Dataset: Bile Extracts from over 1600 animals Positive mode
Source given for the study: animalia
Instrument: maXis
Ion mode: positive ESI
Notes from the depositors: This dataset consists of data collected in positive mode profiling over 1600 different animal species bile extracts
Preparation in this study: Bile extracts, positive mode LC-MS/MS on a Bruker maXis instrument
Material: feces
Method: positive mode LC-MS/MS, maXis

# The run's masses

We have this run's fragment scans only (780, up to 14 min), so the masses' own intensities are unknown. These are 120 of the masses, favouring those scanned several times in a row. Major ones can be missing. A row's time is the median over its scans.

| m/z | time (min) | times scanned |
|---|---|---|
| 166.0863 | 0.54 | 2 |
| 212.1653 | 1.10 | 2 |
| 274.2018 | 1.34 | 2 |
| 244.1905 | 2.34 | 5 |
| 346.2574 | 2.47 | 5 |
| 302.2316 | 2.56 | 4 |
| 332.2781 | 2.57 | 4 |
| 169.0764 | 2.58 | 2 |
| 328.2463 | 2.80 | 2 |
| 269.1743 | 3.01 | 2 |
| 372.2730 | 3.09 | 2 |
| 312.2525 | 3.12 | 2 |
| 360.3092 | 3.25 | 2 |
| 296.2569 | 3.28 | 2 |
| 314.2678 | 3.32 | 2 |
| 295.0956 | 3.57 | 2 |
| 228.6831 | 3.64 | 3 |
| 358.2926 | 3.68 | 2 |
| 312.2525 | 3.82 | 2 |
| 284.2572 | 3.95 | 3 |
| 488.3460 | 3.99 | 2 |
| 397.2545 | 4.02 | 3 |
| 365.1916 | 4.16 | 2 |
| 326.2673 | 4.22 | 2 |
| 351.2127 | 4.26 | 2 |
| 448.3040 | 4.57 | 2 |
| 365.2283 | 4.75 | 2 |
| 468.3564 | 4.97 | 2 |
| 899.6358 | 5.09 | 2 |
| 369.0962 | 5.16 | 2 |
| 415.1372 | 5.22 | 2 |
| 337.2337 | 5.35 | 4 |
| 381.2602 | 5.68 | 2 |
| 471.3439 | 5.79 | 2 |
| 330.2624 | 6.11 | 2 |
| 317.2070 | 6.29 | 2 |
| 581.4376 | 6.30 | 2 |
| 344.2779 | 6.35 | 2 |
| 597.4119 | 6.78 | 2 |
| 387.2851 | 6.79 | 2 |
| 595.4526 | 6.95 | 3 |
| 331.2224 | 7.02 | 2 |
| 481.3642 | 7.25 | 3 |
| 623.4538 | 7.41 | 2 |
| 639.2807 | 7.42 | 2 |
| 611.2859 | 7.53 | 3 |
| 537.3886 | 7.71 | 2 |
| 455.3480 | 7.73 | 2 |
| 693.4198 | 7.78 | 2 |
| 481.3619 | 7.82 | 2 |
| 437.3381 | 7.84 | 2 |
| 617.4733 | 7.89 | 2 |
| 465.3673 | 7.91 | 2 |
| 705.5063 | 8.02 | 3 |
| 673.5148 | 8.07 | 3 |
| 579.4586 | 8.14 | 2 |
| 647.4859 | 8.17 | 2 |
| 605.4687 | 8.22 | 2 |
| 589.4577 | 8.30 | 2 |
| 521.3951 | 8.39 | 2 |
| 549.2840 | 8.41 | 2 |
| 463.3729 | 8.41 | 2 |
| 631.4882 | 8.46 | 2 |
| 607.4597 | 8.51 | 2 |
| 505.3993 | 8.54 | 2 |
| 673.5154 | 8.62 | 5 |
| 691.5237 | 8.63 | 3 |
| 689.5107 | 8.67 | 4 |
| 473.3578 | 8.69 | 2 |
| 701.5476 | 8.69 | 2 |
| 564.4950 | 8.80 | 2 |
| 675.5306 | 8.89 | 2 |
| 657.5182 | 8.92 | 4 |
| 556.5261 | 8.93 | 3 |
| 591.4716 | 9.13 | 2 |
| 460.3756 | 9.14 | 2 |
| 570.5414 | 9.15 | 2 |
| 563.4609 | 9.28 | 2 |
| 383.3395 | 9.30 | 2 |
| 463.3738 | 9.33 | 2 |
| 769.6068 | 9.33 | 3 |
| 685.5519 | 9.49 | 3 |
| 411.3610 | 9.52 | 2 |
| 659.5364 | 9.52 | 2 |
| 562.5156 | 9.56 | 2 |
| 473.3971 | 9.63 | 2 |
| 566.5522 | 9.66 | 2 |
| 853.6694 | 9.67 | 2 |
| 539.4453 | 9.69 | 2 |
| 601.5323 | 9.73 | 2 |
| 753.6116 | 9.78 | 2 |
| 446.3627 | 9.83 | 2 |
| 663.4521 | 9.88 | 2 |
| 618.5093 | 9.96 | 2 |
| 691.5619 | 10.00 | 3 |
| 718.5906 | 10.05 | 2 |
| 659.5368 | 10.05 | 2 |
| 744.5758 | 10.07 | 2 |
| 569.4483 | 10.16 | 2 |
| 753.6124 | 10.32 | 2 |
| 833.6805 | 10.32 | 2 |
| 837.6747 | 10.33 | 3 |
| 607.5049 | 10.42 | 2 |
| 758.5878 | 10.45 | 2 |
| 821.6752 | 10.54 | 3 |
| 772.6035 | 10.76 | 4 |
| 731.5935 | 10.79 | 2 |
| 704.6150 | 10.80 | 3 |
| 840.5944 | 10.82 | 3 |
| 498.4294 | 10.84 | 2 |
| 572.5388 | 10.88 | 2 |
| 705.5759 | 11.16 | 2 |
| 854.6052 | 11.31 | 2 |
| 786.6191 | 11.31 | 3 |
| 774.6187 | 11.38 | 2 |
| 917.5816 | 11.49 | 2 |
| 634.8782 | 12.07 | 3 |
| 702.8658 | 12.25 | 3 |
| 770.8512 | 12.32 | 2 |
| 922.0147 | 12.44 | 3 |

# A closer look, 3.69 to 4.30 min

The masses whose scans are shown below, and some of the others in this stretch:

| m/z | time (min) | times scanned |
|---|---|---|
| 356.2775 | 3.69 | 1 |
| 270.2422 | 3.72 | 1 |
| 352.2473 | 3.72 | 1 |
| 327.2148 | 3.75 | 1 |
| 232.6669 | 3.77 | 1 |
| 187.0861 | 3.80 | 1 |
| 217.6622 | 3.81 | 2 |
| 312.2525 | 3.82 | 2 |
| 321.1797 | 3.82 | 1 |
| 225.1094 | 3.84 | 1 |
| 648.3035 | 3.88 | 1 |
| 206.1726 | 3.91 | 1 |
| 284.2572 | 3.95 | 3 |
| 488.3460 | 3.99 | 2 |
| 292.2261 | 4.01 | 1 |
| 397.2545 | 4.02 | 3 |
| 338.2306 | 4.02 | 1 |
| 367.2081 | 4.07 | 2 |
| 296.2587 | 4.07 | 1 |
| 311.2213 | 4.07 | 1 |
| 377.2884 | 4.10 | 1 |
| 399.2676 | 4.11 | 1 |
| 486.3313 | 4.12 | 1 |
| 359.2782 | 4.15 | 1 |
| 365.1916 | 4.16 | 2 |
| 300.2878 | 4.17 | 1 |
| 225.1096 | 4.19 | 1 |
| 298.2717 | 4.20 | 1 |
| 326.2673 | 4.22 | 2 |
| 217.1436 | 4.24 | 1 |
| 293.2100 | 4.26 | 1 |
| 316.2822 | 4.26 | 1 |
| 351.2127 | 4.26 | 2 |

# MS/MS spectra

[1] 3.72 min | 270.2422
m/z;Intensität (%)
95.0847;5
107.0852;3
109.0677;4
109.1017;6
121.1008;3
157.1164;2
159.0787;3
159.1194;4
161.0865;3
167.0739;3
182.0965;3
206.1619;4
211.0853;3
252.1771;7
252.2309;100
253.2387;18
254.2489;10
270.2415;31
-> Likely formula C16H31NO2 ([M+H]+, ion C16H32NO2+).
Peak formulas, by exact mass: 270.2415 C16H32NO2+ (precursor) | 252.2309 C16H30NO+ (loss of H2O) | 109.1017 C8H13+ (loss of C8H19NO2) | 95.0847 C7H11+ (loss of C9H21NO2)

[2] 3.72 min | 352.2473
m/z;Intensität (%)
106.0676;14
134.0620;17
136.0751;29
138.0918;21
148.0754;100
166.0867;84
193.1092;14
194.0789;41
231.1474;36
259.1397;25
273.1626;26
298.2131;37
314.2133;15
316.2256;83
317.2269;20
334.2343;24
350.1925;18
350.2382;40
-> Composition C20H34NO4+; not identified further.
Peak formulas, by exact mass: 334.2343 C20H32NO3+ (loss of H2O) | 316.2256 C20H30NO2+ (loss of 2 H2O) | 194.0789 C10H12NO3+ (loss of C10H22O) | 166.0867 C9H12NO2+ (loss of C11H22O2) | 148.0754 C9H10NO+ | 138.0918 C8H12NO+ | 136.0751 C8H10NO+

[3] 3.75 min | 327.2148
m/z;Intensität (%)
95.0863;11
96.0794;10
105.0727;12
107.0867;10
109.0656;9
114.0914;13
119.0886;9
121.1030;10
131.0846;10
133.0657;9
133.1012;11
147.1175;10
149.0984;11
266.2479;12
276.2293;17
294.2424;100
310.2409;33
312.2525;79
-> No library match. No formula scored well. Fragments with one fitting formula: 107.0867 C8H11+, 95.0863 C7H11+.

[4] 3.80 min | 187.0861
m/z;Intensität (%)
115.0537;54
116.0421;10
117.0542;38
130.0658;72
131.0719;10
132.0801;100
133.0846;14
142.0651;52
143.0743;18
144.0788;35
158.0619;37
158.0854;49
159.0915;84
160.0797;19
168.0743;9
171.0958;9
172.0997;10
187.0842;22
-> Likely formula C11H10N2O ([M+H]+, ion C11H11N2O+). Class: Indoles and derivatives.
Peak formulas, by exact mass: 187.0842 C11H11N2O+ (precursor) | 159.0915 C10H11N2+ (loss of CO) | 142.0651 C10H8N+ (loss of CH3NO) | 132.0801 C9H10N+ (loss of C2HNO) | 130.0658 C9H8N+ (loss of C2H3NO) | 115.0537 C9H7+ (loss of C2H4N2O)

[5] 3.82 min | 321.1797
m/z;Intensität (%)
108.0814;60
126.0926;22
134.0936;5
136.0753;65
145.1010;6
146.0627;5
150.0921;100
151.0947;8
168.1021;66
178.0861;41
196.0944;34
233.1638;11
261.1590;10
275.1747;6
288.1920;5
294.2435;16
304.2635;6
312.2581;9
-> Likely formula C17H24N2O4 ([M+H]+, ion C17H25N2O4+).
Peak formulas, by exact mass: 275.1747 C16H23N2O2+ (loss of CH2O2) | 261.1590 C15H21N2O2+ (loss of C2H4O2) | 233.1638 C14H21N2O+ (loss of C3H4O3) | 196.0944 C10H14NO3+ (loss of C7H11NO) | 178.0861 C10H12NO2+ (loss of C7H13NO2) | 168.1021 C9H14NO2+ (loss of C8H11NO2) | 150.0921 C9H12NO+ (loss of C8H13NO3) | 145.1010 C11H13+ (loss of C6H12N2O4) | 136.0753 C8H10NO+ (loss of C9H15NO3) | 126.0926 C7H12NO+ (loss of C10H13NO3) | 108.0814 C7H10N+

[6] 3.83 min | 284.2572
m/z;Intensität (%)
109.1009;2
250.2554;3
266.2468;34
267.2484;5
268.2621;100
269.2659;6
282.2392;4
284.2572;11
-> Best ion formula, uncertain: C17H34NO2+.

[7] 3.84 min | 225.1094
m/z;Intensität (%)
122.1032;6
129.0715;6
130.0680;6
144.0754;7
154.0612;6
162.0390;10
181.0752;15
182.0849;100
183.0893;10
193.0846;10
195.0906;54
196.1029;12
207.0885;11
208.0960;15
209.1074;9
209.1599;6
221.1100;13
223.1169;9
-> Best ion formula, uncertain: C12H17O4+. This scan alone may not settle the call. Some main peaks are unassigned, so the spectrum may be mixed.

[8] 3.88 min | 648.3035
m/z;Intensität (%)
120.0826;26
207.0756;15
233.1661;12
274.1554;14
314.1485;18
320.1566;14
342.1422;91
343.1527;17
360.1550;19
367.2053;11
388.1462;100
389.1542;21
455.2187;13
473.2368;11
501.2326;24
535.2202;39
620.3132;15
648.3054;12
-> Likely formula C34H41N5O8 ([M+H]+, ion C34H42N5O8+).
Peak formulas, by exact mass: 648.3054 C34H42N5O8+ (precursor) | 620.3132 C33H42N5O7+ (loss of CO) | 360.1550 C18H22N3O5+ | 320.1566 C11H22N5O6+ | 274.1554 C15H20N3O2+ | 233.1661 C14H21N2O+ | 207.0756 C10H11N2O3+

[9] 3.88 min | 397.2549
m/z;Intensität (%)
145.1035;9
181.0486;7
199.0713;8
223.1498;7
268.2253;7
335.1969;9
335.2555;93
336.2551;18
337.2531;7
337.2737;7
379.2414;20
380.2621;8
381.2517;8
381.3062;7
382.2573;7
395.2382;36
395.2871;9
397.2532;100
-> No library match. No formula scored well.

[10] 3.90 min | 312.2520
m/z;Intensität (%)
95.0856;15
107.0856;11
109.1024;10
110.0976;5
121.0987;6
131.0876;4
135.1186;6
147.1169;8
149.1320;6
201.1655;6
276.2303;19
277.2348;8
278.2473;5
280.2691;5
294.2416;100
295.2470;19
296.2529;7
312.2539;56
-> Likely formula C18H33NO3 ([M+H]+, ion C18H34NO3+).
Peak formulas, by exact mass: 312.2539 C18H34NO3+ (precursor) | 294.2416 C18H32NO2+ (loss of H2O) | 276.2303 C18H30NO+ (loss of 2 H2O) | 201.1655 C15H21+ | 149.1320 C11H17+ (loss of C7H17NO3) | 147.1169 C11H15+ | 110.0976 C7H12N+ | 109.1024 C8H13+ | 107.0856 C8H11+ | 95.0856 C7H11+

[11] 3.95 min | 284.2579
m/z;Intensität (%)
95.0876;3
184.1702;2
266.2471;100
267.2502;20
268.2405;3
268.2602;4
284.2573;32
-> Likely formula C17H33NO2 ([M+H]+, ion C17H34NO2+).
Peak formulas, by exact mass: 284.2573 C17H34NO2+ (precursor) | 266.2471 C17H32NO+ (loss of H2O)

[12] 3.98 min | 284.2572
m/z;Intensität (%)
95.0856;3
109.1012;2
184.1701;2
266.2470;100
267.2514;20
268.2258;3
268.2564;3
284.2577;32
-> Likely formula C17H33NO2 ([M+H]+, ion C17H34NO2+).
Peak formulas, by exact mass: 284.2577 C17H34NO2+ (precursor) | 266.2470 C17H32NO+ (loss of H2O)

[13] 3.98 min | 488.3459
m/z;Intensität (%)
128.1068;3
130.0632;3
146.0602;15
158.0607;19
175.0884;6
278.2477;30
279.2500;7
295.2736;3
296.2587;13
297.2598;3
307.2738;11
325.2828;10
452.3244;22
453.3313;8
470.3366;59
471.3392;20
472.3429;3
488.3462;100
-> Best ion formula, uncertain: C28H46N3O4+.
Peak formulas, by exact mass: 488.3462 C28H46N3O4+ (precursor) | 470.3366 C28H44N3O3+ (loss of H2O) | 452.3244 C28H42N3O2+ (loss of 2 H2O) | 325.2828 C19H37N2O2+ (loss of C9H9NO2) | 307.2738 C19H35N2O+ (loss of C9H11NO3) | 296.2587 C18H34NO2+ (loss of C10H12N2O2) | 295.2736 C18H35N2O+ (loss of C10H11NO3) | 278.2477 C18H32NO+ | 158.0607 C10H8NO+ | 146.0602 C9H8NO+ | 128.1068 C7H14NO+

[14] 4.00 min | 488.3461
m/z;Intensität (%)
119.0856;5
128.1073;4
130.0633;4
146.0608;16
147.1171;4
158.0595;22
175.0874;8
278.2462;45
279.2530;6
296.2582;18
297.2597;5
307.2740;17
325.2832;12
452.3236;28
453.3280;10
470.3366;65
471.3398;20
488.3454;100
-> Best ion formula, uncertain: C28H46N3O4+.
Peak formulas, by exact mass: 488.3454 C28H46N3O4+ (precursor) | 470.3366 C28H44N3O3+ (loss of H2O) | 452.3236 C28H42N3O2+ (loss of 2 H2O) | 325.2832 C19H37N2O2+ (loss of C9H9NO2) | 307.2740 C19H35N2O+ (loss of C9H11NO3) | 296.2582 C18H34NO2+ (loss of C10H12N2O2) | 175.0874 C10H11N2O+ | 158.0595 C10H8NO+ | 147.1171 C11H15+ | 146.0608 C9H8NO+ | 130.0633 C9H8N+ | 128.1073 C7H14NO+ | 119.0856 C9H11+

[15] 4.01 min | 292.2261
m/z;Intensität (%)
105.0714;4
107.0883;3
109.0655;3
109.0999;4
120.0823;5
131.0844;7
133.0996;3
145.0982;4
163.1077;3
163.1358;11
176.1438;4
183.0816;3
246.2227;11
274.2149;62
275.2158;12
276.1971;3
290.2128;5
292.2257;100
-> Likely formula C18H29NO2 ([M+H]+, ion C18H30NO2+).
Peak formulas, by exact mass: 292.2257 C18H30NO2+ (precursor) | 276.1971 C17H26NO2+ (loss of CH4) | 274.2149 C18H28NO+ (loss of H2O) | 246.2227 C17H28N+ (loss of CH2O2) | 176.1438 C12H18N+ (loss of C6H12O2) | 133.0996 C10H13+ (loss of C8H17NO2) | 131.0844 C10H11+ (loss of C8H19NO2) | 120.0823 C8H10N+ (loss of C10H20O2) | 109.0999 C8H13+ (loss of C10H17NO2) | 109.0655 C7H9O+ (loss of C11H21NO) | 105.0714 C8H9+ (loss of C10H21NO2)

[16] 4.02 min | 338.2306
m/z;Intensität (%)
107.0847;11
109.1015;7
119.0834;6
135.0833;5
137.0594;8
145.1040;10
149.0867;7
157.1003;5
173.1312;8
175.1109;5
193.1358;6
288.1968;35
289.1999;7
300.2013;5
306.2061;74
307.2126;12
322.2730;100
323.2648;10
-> Best ion formula, uncertain: C19H32NO4+.
Peak formulas, by exact mass: 306.2061 C18H28NO3+ (loss of CH4O) | 288.1968 C18H26NO2+ | 175.1109 C12H15O+ (loss of C7H17NO3) | 173.1312 C13H17+ (loss of C6H15NO4) | 157.1003 C12H13+ | 137.0594 C8H9O2+ | 109.1015 C8H13+ | 107.0847 C8H11+

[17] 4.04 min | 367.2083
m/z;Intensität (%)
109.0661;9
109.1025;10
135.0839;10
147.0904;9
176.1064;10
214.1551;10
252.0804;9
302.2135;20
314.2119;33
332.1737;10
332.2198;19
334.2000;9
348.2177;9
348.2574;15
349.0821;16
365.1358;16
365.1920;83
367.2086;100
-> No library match. No formula scored well. Neutral losses: H2O + NH3 to 332.1737. Fragments with one fitting formula: 109.1025 C8H13+, 109.0661 C7H9O+.

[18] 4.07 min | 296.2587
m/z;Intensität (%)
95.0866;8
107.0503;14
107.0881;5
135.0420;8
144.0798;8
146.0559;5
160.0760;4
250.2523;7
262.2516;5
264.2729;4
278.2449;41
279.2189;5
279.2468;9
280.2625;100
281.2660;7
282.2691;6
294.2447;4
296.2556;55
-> Best ion formula, uncertain: C18H34NO2+.

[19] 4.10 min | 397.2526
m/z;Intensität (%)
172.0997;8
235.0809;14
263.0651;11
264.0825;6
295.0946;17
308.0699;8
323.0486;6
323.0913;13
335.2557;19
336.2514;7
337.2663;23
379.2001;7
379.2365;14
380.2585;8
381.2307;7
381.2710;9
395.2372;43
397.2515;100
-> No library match. No formula scored well.

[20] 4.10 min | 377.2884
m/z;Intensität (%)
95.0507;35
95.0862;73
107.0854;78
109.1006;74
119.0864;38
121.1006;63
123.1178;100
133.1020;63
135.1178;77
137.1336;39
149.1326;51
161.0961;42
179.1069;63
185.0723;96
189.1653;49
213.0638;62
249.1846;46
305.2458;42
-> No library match. No formula scored well. Fragments with one fitting formula: 137.1336 C10H17+, 135.1178 C10H15+, 123.1178 C9H15+, 95.0862 C7H11+, 95.0507 C6H7O+.

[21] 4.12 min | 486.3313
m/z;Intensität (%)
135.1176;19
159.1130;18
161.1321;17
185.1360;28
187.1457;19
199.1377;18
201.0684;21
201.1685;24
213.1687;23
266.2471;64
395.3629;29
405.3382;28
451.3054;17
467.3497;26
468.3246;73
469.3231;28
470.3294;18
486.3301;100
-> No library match. No formula scored well. Neutral losses: H2O to 468.3246. Fragments with one fitting formula: 135.1176 C10H15+.

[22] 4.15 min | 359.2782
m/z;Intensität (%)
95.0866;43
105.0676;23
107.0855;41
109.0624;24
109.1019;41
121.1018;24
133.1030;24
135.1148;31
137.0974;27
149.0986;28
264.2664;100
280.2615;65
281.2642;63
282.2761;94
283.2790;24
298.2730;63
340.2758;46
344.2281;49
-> Best ion formula, uncertain: C20H39O5+. The call may need more than this one scan.

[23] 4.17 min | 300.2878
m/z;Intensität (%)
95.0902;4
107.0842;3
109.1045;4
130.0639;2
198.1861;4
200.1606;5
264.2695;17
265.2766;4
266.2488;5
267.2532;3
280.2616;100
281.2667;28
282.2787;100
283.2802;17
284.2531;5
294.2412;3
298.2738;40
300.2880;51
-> Tentatively the lipid SPB 18:1;O2 (C18H37NO2, [M+H]+).

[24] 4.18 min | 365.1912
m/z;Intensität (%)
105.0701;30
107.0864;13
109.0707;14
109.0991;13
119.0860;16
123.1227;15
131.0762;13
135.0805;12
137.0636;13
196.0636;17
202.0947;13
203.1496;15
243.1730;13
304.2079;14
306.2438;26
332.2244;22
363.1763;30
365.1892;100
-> Best ion formula, uncertain: C18H30NaO6+. This ion alone may not settle the call.

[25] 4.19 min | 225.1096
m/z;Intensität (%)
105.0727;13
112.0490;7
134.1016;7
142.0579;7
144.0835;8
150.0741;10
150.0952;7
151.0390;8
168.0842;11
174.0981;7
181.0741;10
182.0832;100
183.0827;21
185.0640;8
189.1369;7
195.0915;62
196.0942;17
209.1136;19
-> Composition C10H18NaO4+; not identified further. This ion alone may not settle the call. Some main peaks are unassigned, so the spectrum may be mixed.

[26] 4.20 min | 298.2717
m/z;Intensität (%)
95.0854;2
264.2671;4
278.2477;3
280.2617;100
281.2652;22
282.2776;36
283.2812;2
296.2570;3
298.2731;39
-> Composition C18H36NO2+; not identified further.
Peak formulas, by exact mass: 298.2731 C18H36NO2+ (precursor) | 280.2617 C18H34NO+ (loss of H2O)

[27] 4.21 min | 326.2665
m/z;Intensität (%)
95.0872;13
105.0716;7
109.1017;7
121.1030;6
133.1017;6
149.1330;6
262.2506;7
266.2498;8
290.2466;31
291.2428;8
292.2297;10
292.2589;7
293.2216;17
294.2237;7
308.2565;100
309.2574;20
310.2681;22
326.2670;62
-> C19H36NO3+ fits the precursor's mass; [M+H]+ of C19H35NO3. Structure not assigned.
Peak formulas, by exact mass: 326.2670 C19H36NO3+ (precursor) | 308.2565 C19H34NO2+ (loss of H2O) | 292.2297 C18H30NO2+ | 290.2466 C19H32NO+ (loss of 2 H2O) | 266.2498 C17H32NO+ (loss of C2H4O2) | 262.2506 C18H32N+ (loss of CH2O2 + H2O) | 149.1330 C11H17+ (loss of C8H19NO3) | 133.1017 C10H13+ | 109.1017 C8H13+ | 95.0872 C7H11+

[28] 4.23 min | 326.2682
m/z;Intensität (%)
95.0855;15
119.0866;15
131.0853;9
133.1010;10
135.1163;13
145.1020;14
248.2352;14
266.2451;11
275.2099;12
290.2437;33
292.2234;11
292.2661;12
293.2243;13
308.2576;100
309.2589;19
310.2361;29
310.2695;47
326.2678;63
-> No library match. No formula scored well. Neutral losses: H2O to 308.2576.

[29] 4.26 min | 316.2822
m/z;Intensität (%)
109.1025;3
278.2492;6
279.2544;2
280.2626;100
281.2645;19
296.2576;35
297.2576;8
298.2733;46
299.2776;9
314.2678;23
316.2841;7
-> Likely formula C18H37NO3 ([M+H]+, ion C18H38NO3+).
Peak formulas, by exact mass: 316.2841 C18H38NO3+ (precursor) | 298.2733 C18H36NO2+ (loss of H2O) | 280.2626 C18H34NO+ (loss of 2 H2O)

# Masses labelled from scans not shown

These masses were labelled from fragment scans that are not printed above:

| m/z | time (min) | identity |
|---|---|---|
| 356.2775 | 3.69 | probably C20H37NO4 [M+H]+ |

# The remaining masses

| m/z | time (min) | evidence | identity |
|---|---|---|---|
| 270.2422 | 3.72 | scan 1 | probably C16H31NO2 [M+H]+ |
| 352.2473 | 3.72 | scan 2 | C20H34NO4+ |
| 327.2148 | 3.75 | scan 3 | unassigned |
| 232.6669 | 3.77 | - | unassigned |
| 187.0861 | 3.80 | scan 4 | probably C11H10N2O [M+H]+ |
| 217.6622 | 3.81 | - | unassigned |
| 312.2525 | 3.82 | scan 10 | probably C18H33NO3 [M+H]+ |
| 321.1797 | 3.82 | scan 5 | probably C17H24N2O4 [M+H]+ |
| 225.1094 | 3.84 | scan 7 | tentatively C12H17O4+ (the spectrum may be mixed) |
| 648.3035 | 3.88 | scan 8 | probably C34H41N5O8 [M+H]+ |
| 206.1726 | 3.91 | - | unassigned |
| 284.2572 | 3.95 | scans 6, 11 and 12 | probably C17H33NO2 [M+H]+ |
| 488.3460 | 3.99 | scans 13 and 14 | tentatively C28H46N3O4+ |
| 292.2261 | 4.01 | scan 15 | probably C18H29NO2 [M+H]+ |
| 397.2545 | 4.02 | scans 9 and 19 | unassigned |
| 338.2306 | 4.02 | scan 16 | tentatively C19H32NO4+ |
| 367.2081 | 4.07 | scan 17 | unassigned |
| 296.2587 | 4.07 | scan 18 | tentatively C18H34NO2+ |
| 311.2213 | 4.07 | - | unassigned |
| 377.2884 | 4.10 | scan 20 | unassigned |
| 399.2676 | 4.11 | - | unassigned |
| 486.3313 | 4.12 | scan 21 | unassigned |
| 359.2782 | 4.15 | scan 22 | tentatively C20H39O5+ |
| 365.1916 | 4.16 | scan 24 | tentatively C18H30NaO6+ |
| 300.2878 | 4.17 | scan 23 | tentatively SPB 18:1;O2, C18H37NO2 [M+H]+ |
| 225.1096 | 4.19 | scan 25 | probably C10H18NaO4+ (the spectrum may be mixed) |
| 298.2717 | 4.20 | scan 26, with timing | probably [M+H-H2O]+ of the molecule that gives 316.2822 (C18H37NO3) |
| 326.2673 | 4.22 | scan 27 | probably C19H35NO3 [M+H]+ |
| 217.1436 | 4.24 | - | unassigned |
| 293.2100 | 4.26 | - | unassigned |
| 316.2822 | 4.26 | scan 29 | probably C18H37NO3 [M+H]+ |
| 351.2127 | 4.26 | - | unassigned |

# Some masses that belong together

- At 4.26 min, 2 masses probably come from one molecule, C18H37NO3: 316.2822 [M+H]+ and 298.2717 [M+H-H2O]+.